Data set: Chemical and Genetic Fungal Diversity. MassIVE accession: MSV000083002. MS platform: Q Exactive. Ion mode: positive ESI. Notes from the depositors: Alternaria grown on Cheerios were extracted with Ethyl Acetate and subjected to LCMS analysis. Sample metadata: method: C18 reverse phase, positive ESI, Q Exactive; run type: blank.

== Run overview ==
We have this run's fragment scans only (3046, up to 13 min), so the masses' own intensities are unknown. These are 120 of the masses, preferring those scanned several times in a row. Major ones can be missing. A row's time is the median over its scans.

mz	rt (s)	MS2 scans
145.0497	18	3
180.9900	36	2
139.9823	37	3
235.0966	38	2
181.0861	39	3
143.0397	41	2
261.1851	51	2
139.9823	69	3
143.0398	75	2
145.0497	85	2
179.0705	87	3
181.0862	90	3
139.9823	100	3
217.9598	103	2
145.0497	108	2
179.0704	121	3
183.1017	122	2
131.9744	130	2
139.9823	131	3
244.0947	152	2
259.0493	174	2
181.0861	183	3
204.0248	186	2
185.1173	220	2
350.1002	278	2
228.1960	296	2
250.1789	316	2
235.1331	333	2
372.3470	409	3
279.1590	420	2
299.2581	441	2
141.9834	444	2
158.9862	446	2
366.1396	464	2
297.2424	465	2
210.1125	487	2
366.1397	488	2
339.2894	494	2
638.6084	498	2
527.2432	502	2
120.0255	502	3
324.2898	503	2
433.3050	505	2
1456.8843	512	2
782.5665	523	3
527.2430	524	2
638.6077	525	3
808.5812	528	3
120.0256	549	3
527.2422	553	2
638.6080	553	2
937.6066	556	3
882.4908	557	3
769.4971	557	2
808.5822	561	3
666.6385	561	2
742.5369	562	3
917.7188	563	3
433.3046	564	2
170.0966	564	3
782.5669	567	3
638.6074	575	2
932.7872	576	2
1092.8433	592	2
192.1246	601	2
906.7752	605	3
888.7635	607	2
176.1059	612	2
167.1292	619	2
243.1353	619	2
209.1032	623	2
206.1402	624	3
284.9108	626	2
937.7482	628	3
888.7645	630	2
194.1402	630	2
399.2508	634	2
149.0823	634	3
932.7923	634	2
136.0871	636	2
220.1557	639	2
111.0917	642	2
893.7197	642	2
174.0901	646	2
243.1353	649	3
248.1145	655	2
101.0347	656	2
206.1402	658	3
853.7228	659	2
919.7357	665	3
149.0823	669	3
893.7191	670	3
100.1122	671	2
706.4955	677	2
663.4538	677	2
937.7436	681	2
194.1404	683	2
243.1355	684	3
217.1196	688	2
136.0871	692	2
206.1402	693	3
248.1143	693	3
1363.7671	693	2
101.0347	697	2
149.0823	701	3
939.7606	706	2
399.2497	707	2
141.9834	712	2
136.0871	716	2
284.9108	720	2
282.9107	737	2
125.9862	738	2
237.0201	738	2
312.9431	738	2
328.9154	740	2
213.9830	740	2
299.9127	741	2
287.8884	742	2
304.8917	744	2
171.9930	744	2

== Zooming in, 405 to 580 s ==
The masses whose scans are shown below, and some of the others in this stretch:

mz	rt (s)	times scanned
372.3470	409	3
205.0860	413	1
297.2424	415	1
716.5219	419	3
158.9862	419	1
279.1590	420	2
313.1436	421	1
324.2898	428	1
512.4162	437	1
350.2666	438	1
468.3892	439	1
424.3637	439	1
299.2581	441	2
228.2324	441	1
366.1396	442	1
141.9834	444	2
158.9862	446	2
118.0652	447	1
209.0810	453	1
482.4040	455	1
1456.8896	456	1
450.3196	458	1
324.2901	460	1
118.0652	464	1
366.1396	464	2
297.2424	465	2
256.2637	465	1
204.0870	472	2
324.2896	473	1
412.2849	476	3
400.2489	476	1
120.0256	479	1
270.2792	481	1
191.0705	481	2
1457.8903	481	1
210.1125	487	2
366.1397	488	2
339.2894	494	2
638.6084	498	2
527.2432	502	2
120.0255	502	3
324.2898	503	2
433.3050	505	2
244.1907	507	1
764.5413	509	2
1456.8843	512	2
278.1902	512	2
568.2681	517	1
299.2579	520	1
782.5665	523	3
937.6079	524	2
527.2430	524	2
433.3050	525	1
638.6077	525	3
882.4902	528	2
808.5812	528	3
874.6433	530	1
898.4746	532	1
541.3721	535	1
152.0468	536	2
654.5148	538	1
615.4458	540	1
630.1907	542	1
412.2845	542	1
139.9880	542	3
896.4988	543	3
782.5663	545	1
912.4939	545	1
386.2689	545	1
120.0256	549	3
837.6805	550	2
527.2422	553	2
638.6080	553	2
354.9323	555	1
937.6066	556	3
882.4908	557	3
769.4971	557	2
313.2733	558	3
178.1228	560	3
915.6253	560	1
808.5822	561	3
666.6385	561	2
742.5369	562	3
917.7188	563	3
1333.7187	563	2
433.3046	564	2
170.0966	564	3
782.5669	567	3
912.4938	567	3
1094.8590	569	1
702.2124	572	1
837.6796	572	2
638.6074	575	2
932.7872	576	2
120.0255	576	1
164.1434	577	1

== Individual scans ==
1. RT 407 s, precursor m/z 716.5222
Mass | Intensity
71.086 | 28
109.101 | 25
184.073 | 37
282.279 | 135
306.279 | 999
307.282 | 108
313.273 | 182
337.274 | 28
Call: Tentatively LNAPE 16:0/N-18:2, CCCCCC=CCC=CCCCCCCCC(=O)NCCOP(=O)(O)OCC(O)COC(=O)CCCCCCCCCCCCCCC or a related isomer (C39H74NO8P, [M+H]+). Class: Glycerophospholipids.
Peaks: 282.279: C18H36NO+; 306.279: C20H36NO+; 313.273: C19H37O3+

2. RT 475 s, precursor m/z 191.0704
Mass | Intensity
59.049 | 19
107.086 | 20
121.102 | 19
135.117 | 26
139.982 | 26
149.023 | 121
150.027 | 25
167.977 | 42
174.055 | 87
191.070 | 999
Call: Reads as calcium adduct ion (CaC5H15N2O3+). A better scan would help confirm this.

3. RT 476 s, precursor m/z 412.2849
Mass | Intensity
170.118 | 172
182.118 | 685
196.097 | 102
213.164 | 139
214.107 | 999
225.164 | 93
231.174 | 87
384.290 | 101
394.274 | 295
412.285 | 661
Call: Composition C26H38NO3+; not identified further. Class: Prenol lipids.
Peaks: 170.118: C9H16NO2+; 182.118: C10H16NO2+; 196.097: C10H14NO3+; 213.164: C16H21+; 225.164: C17H21+; 231.174: C16H23O+; 384.290: C25H38NO2+ loss of CO; 394.274: C26H36NO2+ loss of H2O; 412.285: C26H38NO3+ (precursor)

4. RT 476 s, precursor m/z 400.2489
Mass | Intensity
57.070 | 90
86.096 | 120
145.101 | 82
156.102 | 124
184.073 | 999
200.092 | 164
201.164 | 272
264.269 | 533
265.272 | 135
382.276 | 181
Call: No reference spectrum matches. Ranked ion formulas (unconfirmed): C24H34NO4+, score 0.50. By mass alone: 156.102 C8H14NO2+, 145.101 C11H13+, 86.096 C5H12N+, 57.070 C4H9+.

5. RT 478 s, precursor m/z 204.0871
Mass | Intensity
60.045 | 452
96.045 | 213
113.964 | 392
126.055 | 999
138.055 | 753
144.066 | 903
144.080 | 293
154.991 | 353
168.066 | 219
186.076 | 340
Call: Tentatively N-acetylglucosamine, CC(=O)NC1C(O)OC(CO)C(O)C1O or a related isomer (C8H15NO6, [M+H-H2O]+). Class: Organooxygen compounds.
Peaks: 60.045: C2H6NO+; 96.045: C5H6NO+; 126.055: C6H8NO2+ loss of C2H6O3; 138.055: C7H8NO2+; 144.066: C6H10NO3+ loss of C2H4O2; 168.066: C8H10NO3+ loss of 2 H2O; 186.076: C8H12NO4+ loss of H2O
Chance of each structure for C8H15NO6 [M+H-H2O]+: N-acetylglucosamine, CC(=O)NC1C(O)OC(CO)C(O)C1O, p=38%; N-Acetyl-D-Mannosamine, CC(=O)NC(C=O)C(O)C(O)C(O)CO, p=5%; other, p=57%

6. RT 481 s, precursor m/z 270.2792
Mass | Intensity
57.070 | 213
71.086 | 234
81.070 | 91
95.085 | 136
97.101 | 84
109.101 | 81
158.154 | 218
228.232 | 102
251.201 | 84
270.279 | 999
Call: Tentative composition C17H36NO+.
Peaks: 57.070: C4H9+; 71.086: C5H11+; 81.070: C6H9+; 95.085: C7H11+; 97.101: C7H13+; 109.101: C8H13+; 158.154: C9H20NO+; 228.232: C14H30NO+ loss of C3H6; 270.279: C17H36NO+ (precursor)

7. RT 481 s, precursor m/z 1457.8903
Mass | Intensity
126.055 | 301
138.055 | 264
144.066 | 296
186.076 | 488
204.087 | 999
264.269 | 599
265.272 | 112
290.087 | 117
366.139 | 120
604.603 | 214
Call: Tentative composition C71H130N3O27+. The selected precursor is its M+1 isotope peak.

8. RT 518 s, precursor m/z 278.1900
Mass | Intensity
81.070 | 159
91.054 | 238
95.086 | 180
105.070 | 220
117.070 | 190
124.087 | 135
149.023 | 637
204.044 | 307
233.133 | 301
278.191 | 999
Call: Composition C20H24N+; not identified further. Class: Dibenzocycloheptenes.
Peaks: 81.070: C6H9+; 91.054: C7H7+; 95.086: C7H11+; 105.070: C8H9+; 117.070: C9H9+; 233.133: C18H17+ loss of C2H7N; 278.191: C20H24N+ (precursor)

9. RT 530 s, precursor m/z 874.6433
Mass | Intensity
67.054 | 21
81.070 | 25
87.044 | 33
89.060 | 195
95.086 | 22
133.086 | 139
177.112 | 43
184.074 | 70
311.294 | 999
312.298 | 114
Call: Ion C44H92NO15+, likely [M+NH4]+ of C44H88O15; structure open.
Peaks: 89.060: C4H9O2+; 133.086: C6H13O3+; 177.112: C8H17O4+; 311.294: C20H39O2+
Chance of each structure for C44H88O15 [M+NH4]+: CCCCCCCCCCCCCCCCCC(=O)OCCOCCOCCOCCOCCOCCOCCOCCOCCOCCOCCOCCOCCO (in silico), p=22%; other, p=78%

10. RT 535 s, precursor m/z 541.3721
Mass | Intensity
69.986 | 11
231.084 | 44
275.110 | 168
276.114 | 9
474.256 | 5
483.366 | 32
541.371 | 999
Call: Likely CCCCCCCCCCCCCCCCCC(=O)OCCOCCOCCOCCOCC(=O)O or a close isomer (C28H54O8, [M+Na]+). Class: Carboxylic acids and derivatives.
Peaks: 231.084: C8H16NaO6+; 275.110: C10H20NaO7+; 483.366: C26H52NaO6+ loss of C2H2O2; 541.371: C28H54NaO8+ (precursor)

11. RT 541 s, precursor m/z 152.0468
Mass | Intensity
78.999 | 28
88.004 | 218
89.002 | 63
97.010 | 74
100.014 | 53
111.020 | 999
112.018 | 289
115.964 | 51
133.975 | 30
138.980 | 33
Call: [M+K]+ of C6H11NO; best candidate, uncertain: Caprolactam, OC1=NCCCCC1. This ion alone may not settle the call.
Peaks: 111.020: C4H8KO+ loss of C2H3N

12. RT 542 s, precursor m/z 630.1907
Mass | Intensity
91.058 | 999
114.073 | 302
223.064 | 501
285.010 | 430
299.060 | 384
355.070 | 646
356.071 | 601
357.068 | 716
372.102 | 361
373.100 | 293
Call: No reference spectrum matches. No formula scored well.

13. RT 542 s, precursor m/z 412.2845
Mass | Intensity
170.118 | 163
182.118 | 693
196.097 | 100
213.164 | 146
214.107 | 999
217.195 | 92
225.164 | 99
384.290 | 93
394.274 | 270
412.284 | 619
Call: Composition C26H38NO3+; not identified further. Class: Prenol lipids.
Peaks: 170.118: C9H16NO2+; 182.118: C10H16NO2+; 196.097: C10H14NO3+; 213.164: C16H21+; 217.195: C16H25+; 225.164: C17H21+; 384.290: C25H38NO2+ loss of CO; 394.274: C26H36NO2+ loss of H2O; 412.284: C26H38NO3+ (precursor)

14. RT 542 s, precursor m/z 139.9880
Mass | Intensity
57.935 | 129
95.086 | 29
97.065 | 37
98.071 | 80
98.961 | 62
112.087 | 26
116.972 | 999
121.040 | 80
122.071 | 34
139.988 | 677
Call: Likely inorganic or metal-containing ion. A better scan would help confirm this.

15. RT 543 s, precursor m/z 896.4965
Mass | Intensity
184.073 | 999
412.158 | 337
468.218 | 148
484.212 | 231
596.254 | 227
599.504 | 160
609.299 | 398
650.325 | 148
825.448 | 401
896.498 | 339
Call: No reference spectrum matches. No formula scored well.

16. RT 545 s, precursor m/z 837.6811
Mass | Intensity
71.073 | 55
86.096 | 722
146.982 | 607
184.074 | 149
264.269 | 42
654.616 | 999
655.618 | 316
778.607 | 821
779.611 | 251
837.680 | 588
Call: Ion C47H95N2NaO6P+, likely [M+Na]+ of C47H95N2O6P; structure open. A better scan would help confirm this.
Peaks: 86.096: C5H12N+; 146.982: C2H5NaO4P+; 264.269: C18H34N+; 654.616: C42H81NNaO2+; 778.607: C44H86NNaO6P+ loss of C3H9N; 837.680: C47H95N2NaO6P+ (precursor)

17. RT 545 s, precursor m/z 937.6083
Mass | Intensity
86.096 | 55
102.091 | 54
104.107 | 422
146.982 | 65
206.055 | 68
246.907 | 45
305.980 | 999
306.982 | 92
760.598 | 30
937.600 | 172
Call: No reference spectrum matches. No formula scored well. By mass alone: 104.107 C5H14NO+, 102.091 C5H12NO+, 86.096 C5H12N+.

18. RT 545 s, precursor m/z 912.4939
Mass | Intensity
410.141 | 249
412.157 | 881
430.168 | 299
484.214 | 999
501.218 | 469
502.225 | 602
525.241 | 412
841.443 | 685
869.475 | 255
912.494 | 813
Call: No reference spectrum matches. No formula scored well.

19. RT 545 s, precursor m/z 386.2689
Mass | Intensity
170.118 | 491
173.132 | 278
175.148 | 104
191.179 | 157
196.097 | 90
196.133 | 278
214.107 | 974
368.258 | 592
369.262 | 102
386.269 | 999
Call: Ion C24H36NO3+, likely [M+H]+ of C24H35NO3; structure open.
Peaks: 170.118: C9H16NO2+; 173.132: C13H17+; 175.148: C13H19+; 191.179: C14H23+; 196.097: C10H14NO3+; 196.133: C11H18NO2+; 368.258: C24H34NO2+ loss of H2O; 386.269: C24H36NO3+ (precursor)

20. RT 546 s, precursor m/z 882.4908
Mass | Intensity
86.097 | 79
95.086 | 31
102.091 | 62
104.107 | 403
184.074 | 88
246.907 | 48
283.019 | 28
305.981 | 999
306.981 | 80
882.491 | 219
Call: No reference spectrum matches. No formula scored well. By mass alone: 104.107 C5H14NO+, 102.091 C5H12NO+, 86.097 C5H12N+.

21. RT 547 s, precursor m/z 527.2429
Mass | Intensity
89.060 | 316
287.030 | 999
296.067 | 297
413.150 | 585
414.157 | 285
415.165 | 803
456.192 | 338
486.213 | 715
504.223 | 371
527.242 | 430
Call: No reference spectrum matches. No formula scored well. By mass alone: 89.060 C4H9O2+.

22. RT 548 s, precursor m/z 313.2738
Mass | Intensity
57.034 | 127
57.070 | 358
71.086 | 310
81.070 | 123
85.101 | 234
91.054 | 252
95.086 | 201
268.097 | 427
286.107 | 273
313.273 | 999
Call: Composition C19H37O3+; not identified further. Class: Glycerolipids.
Peaks: 57.034: C3H5O+; 57.070: C4H9+; 71.086: C5H11+; 81.070: C6H9+; 85.101: C6H13+; 91.054: C7H7+; 95.086: C7H11+; 313.273: C19H37O3+ (precursor)

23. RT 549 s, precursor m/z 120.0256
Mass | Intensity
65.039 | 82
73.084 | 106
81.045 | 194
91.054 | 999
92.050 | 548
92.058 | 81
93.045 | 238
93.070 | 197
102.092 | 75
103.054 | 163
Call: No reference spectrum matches. No formula scored well.

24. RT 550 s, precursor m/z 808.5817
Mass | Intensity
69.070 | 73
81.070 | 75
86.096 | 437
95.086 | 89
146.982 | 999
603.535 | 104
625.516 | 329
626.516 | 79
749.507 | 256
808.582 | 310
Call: Ion C44H84NNaO8P+, likely [M+Na]+ of C44H84NO8P; structure open. Class: Glycerophospholipids.
Peaks: 69.070: C5H9+; 81.070: C6H9+; 86.096: C5H12N+; 95.086: C7H11+; 146.982: C2H5NaO4P+; 749.507: C41H75NaO8P+ loss of C3H9N; 808.582: C44H84NNaO8P+ (precursor)

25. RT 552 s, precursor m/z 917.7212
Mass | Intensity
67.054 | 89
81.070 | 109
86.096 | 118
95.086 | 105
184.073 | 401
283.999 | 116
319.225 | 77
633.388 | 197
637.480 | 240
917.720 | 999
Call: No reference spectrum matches. No formula scored well. By mass alone: 95.086 C7H11+, 86.096 C5H12N+, 81.070 C6H9+, 67.054 C5H7+.

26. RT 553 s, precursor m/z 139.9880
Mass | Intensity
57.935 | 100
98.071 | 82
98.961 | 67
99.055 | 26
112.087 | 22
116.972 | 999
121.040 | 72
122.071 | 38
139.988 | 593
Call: Likely inorganic or metal-containing ion. A better scan would help confirm this.

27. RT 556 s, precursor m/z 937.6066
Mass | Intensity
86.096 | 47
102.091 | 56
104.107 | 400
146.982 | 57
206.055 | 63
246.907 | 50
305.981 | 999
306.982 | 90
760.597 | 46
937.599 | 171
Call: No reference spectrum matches. No formula scored well. By mass alone: 104.107 C5H14NO+, 102.091 C5H12NO+.

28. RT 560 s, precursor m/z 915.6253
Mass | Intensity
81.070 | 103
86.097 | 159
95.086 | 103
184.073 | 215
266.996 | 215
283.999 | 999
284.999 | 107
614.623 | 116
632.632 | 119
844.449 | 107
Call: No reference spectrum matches. No formula scored well. By mass alone: 95.086 C7H11+, 86.097 C5H12N+, 81.070 C6H9+.

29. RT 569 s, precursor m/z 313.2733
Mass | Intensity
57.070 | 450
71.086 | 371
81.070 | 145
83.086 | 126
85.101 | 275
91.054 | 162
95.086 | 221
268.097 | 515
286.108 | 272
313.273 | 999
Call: Composition C19H37O3+; not identified further.
Peaks: 57.070: C4H9+; 71.086: C5H11+; 81.070: C6H9+; 83.086: C6H11+; 85.101: C6H13+; 91.054: C7H7+; 95.086: C7H11+; 313.273: C19H37O3+ (precursor)

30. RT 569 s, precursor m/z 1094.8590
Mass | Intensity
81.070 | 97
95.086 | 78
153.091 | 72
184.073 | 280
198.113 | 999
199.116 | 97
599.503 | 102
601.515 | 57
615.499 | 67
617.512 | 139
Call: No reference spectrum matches. No formula scored well. By mass alone: 95.086 C7H11+, 81.070 C6H9+.

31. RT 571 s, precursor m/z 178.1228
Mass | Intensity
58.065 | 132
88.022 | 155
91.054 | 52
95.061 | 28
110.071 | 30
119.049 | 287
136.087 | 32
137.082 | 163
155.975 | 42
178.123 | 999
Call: Ion C11H16NO+, likely [M]+ of C11H16NO; structure open. A better scan would help confirm this.
Peaks: 58.065: C3H8N+; 91.054: C7H7+ loss of C4H9NO; 119.049: C8H7O+ loss of C3H9N; 178.123: C11H16NO+ (precursor)
Chance of each structure for C11H16NO [M]+: (2-formylphenyl)methyl-trimethylazanium, C[N+](C)(C)Cc1ccccc1C=O, p=30%; trimethyl(phenacyl)azanium, C[N+](C)(C)CC(=O)c1ccccc1, p=17%; (3-formylphenyl)methyl-trimethylazanium, C[N+](C)(C)Cc1cccc(C=O)c1, p=15%; (4-formylphenyl)methyl-trimethylazanium, C[N+](C)(C)Cc1ccc(C=O)cc1, p=4%; other, p=34%

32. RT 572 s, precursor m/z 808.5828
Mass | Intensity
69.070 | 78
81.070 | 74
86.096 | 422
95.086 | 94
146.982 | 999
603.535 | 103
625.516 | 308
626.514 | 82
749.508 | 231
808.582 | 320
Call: Ion C44H84NNaO8P+, likely [M+Na]+ of C44H84NO8P; structure open.
Peaks: 69.070: C5H9+; 81.070: C6H9+; 86.096: C5H12N+; 95.086: C7H11+; 146.982: C2H5NaO4P+; 603.535: C39H71O4+; 749.508: C41H75NaO8P+ loss of C3H9N; 808.582: C44H84NNaO8P+ (precursor)

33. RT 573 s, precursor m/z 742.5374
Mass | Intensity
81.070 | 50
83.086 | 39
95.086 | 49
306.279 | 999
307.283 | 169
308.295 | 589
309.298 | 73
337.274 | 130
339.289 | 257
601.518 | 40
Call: Tentatively LNAPE 18:1/N-18:2, CCCCCC=CCC=CCCCCCCCC(=O)NCCOP(=O)(O)OCC(O)COC(=O)CCCCCCCC=CCCCCCCCC or a related isomer (C41H76NO8P, [M+H]+). Class: Glycerophospholipids.
Peaks: 81.070: C6H9+; 95.086: C7H11+; 306.279: C20H36NO+; 308.295: C20H38NO+; 337.274: C21H37O3+; 339.289: C21H39O3+

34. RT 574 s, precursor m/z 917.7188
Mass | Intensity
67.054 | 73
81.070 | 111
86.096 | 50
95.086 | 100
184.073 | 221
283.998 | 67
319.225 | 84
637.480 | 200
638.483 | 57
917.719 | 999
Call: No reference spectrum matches. No formula scored well. By mass alone: 95.086 C7H11+, 86.096 C5H12N+, 81.070 C6H9+, 67.054 C5H7+.

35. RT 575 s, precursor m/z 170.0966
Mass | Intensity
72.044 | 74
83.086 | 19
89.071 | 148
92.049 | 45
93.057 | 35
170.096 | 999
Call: Tentative composition C12H12N+.

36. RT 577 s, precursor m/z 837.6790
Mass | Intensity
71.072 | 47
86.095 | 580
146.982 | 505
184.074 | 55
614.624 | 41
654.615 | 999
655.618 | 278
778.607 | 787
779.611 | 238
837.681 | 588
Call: Tentative composition C47H95N2NaO6P+. A better scan would help confirm this.
Peaks: 146.982: C2H5NaO4P+; 614.624: C42H80NO+; 654.615: C42H81NNaO2+; 778.607: C44H86NNaO6P+ loss of C3H9N; 837.681: C47H95N2NaO6P+ (precursor)

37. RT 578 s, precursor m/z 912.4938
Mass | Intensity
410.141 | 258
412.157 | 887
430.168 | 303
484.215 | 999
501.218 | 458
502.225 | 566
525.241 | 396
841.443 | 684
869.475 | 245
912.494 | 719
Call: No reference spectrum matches. No formula scored well.

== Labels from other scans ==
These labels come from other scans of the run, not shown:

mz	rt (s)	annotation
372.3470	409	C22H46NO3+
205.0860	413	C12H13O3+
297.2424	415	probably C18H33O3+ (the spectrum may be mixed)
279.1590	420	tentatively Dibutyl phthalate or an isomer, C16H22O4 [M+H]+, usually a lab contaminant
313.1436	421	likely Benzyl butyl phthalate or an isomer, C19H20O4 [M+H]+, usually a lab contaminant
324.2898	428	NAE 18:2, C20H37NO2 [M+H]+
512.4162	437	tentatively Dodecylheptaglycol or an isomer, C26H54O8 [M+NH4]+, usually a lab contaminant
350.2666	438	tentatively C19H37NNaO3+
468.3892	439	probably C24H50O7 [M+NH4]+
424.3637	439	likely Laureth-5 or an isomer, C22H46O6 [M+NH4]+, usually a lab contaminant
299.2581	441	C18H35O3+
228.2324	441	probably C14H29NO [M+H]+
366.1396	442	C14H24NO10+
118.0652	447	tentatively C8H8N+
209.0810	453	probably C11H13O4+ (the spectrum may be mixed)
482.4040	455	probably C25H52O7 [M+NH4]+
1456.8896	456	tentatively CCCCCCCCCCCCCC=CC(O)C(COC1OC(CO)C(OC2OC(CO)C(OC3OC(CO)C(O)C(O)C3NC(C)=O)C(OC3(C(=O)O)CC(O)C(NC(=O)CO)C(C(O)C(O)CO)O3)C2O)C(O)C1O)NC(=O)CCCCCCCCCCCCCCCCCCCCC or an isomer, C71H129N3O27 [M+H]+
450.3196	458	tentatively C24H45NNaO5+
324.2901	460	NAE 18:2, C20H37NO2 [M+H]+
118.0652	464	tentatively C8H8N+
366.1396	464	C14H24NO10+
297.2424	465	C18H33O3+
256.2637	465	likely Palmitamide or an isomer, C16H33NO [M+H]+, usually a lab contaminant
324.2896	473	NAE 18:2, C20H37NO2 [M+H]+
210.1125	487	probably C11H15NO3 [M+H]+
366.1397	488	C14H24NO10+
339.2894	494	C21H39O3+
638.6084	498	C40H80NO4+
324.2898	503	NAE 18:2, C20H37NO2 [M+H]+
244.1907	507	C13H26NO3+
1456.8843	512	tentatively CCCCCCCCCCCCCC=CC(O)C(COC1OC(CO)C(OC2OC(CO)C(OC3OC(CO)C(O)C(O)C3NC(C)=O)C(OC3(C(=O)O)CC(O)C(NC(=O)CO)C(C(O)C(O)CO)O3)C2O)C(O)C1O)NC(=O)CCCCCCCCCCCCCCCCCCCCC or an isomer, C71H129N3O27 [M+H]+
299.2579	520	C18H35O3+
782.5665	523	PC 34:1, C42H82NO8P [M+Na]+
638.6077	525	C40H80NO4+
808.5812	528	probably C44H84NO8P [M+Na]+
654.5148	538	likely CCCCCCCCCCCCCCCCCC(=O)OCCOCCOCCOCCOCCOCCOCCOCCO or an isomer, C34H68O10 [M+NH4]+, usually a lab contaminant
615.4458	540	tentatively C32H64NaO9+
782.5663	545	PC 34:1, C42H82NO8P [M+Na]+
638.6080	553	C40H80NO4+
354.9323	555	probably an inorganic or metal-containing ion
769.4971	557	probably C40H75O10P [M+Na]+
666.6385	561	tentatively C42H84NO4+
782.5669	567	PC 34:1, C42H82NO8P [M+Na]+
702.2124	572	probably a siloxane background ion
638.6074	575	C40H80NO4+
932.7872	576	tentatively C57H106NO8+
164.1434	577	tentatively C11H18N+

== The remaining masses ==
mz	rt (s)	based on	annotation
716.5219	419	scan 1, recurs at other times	tentatively LNAPE 16:0/N-18:2 or an isomer, C39H74NO8P [M+H]+ (perhaps background, or a peak's tail)
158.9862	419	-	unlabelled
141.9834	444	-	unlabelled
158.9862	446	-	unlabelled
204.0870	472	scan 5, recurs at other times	tentatively N-acetylglucosamine or an isomer, C8H15NO6 [M+H-H2O]+ (perhaps background, or a peak's tail)
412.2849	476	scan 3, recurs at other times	C26H38NO3+ (perhaps background, or a peak's tail)
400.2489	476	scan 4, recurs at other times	unlabelled (perhaps background, or a peak's tail)
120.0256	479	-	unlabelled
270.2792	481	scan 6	tentatively C17H36NO+
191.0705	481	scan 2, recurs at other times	probably a calcium adduct ion (perhaps background, or a peak's tail)
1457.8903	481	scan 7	perhaps an isotope peak of C71H130N3O27+
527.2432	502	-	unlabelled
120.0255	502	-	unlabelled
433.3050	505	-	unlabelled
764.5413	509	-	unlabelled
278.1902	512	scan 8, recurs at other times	C20H24N+ (perhaps background, or a peak's tail)
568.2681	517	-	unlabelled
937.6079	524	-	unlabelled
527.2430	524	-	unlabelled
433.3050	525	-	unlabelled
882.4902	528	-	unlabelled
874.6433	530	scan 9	probably C44H88O15 [M+NH4]+
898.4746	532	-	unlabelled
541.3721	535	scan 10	likely CCCCCCCCCCCCCCCCCC(=O)OCCOCCOCCOCCOCC(=O)O or an isomer, C28H54O8 [M+Na]+, usually a lab contaminant
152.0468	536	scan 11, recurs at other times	tentatively Caprolactam, C6H11NO [M+K]+, usually a lab contaminant (perhaps background, or a peak's tail)
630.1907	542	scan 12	unlabelled
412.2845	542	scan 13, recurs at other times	C26H38NO3+ (perhaps background, or a peak's tail)
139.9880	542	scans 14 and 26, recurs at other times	probably an inorganic or metal-containing ion (perhaps background, or a peak's tail)
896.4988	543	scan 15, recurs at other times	unlabelled (perhaps background, or a peak's tail)
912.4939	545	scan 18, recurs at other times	unlabelled (perhaps background, or a peak's tail)
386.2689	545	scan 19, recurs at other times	probably C24H35NO3 [M+H]+ (perhaps background, or a peak's tail)
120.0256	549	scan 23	unlabelled
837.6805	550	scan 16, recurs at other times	probably C47H95N2O6P [M+Na]+ (perhaps background, or a peak's tail)
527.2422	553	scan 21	unlabelled
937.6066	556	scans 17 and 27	unlabelled
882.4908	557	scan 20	unlabelled
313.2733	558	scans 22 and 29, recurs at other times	C19H37O3+ (perhaps background, or a peak's tail)
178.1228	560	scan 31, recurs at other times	probably C11H16NO [M]+ (perhaps background, or a peak's tail)
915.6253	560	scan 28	unlabelled
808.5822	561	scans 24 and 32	probably C44H84NO8P [M+Na]+
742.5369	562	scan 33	tentatively LNAPE 18:1/N-18:2 or an isomer, C41H76NO8P [M+H]+
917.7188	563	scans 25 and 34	unlabelled
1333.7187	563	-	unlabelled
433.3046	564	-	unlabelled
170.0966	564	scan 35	tentatively C12H12N+
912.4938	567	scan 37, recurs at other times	unlabelled (perhaps background, or a peak's tail)
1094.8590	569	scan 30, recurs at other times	unlabelled (perhaps background, or a peak's tail)
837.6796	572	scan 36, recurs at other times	tentatively C47H95N2NaO6P+ (perhaps background, or a peak's tail)
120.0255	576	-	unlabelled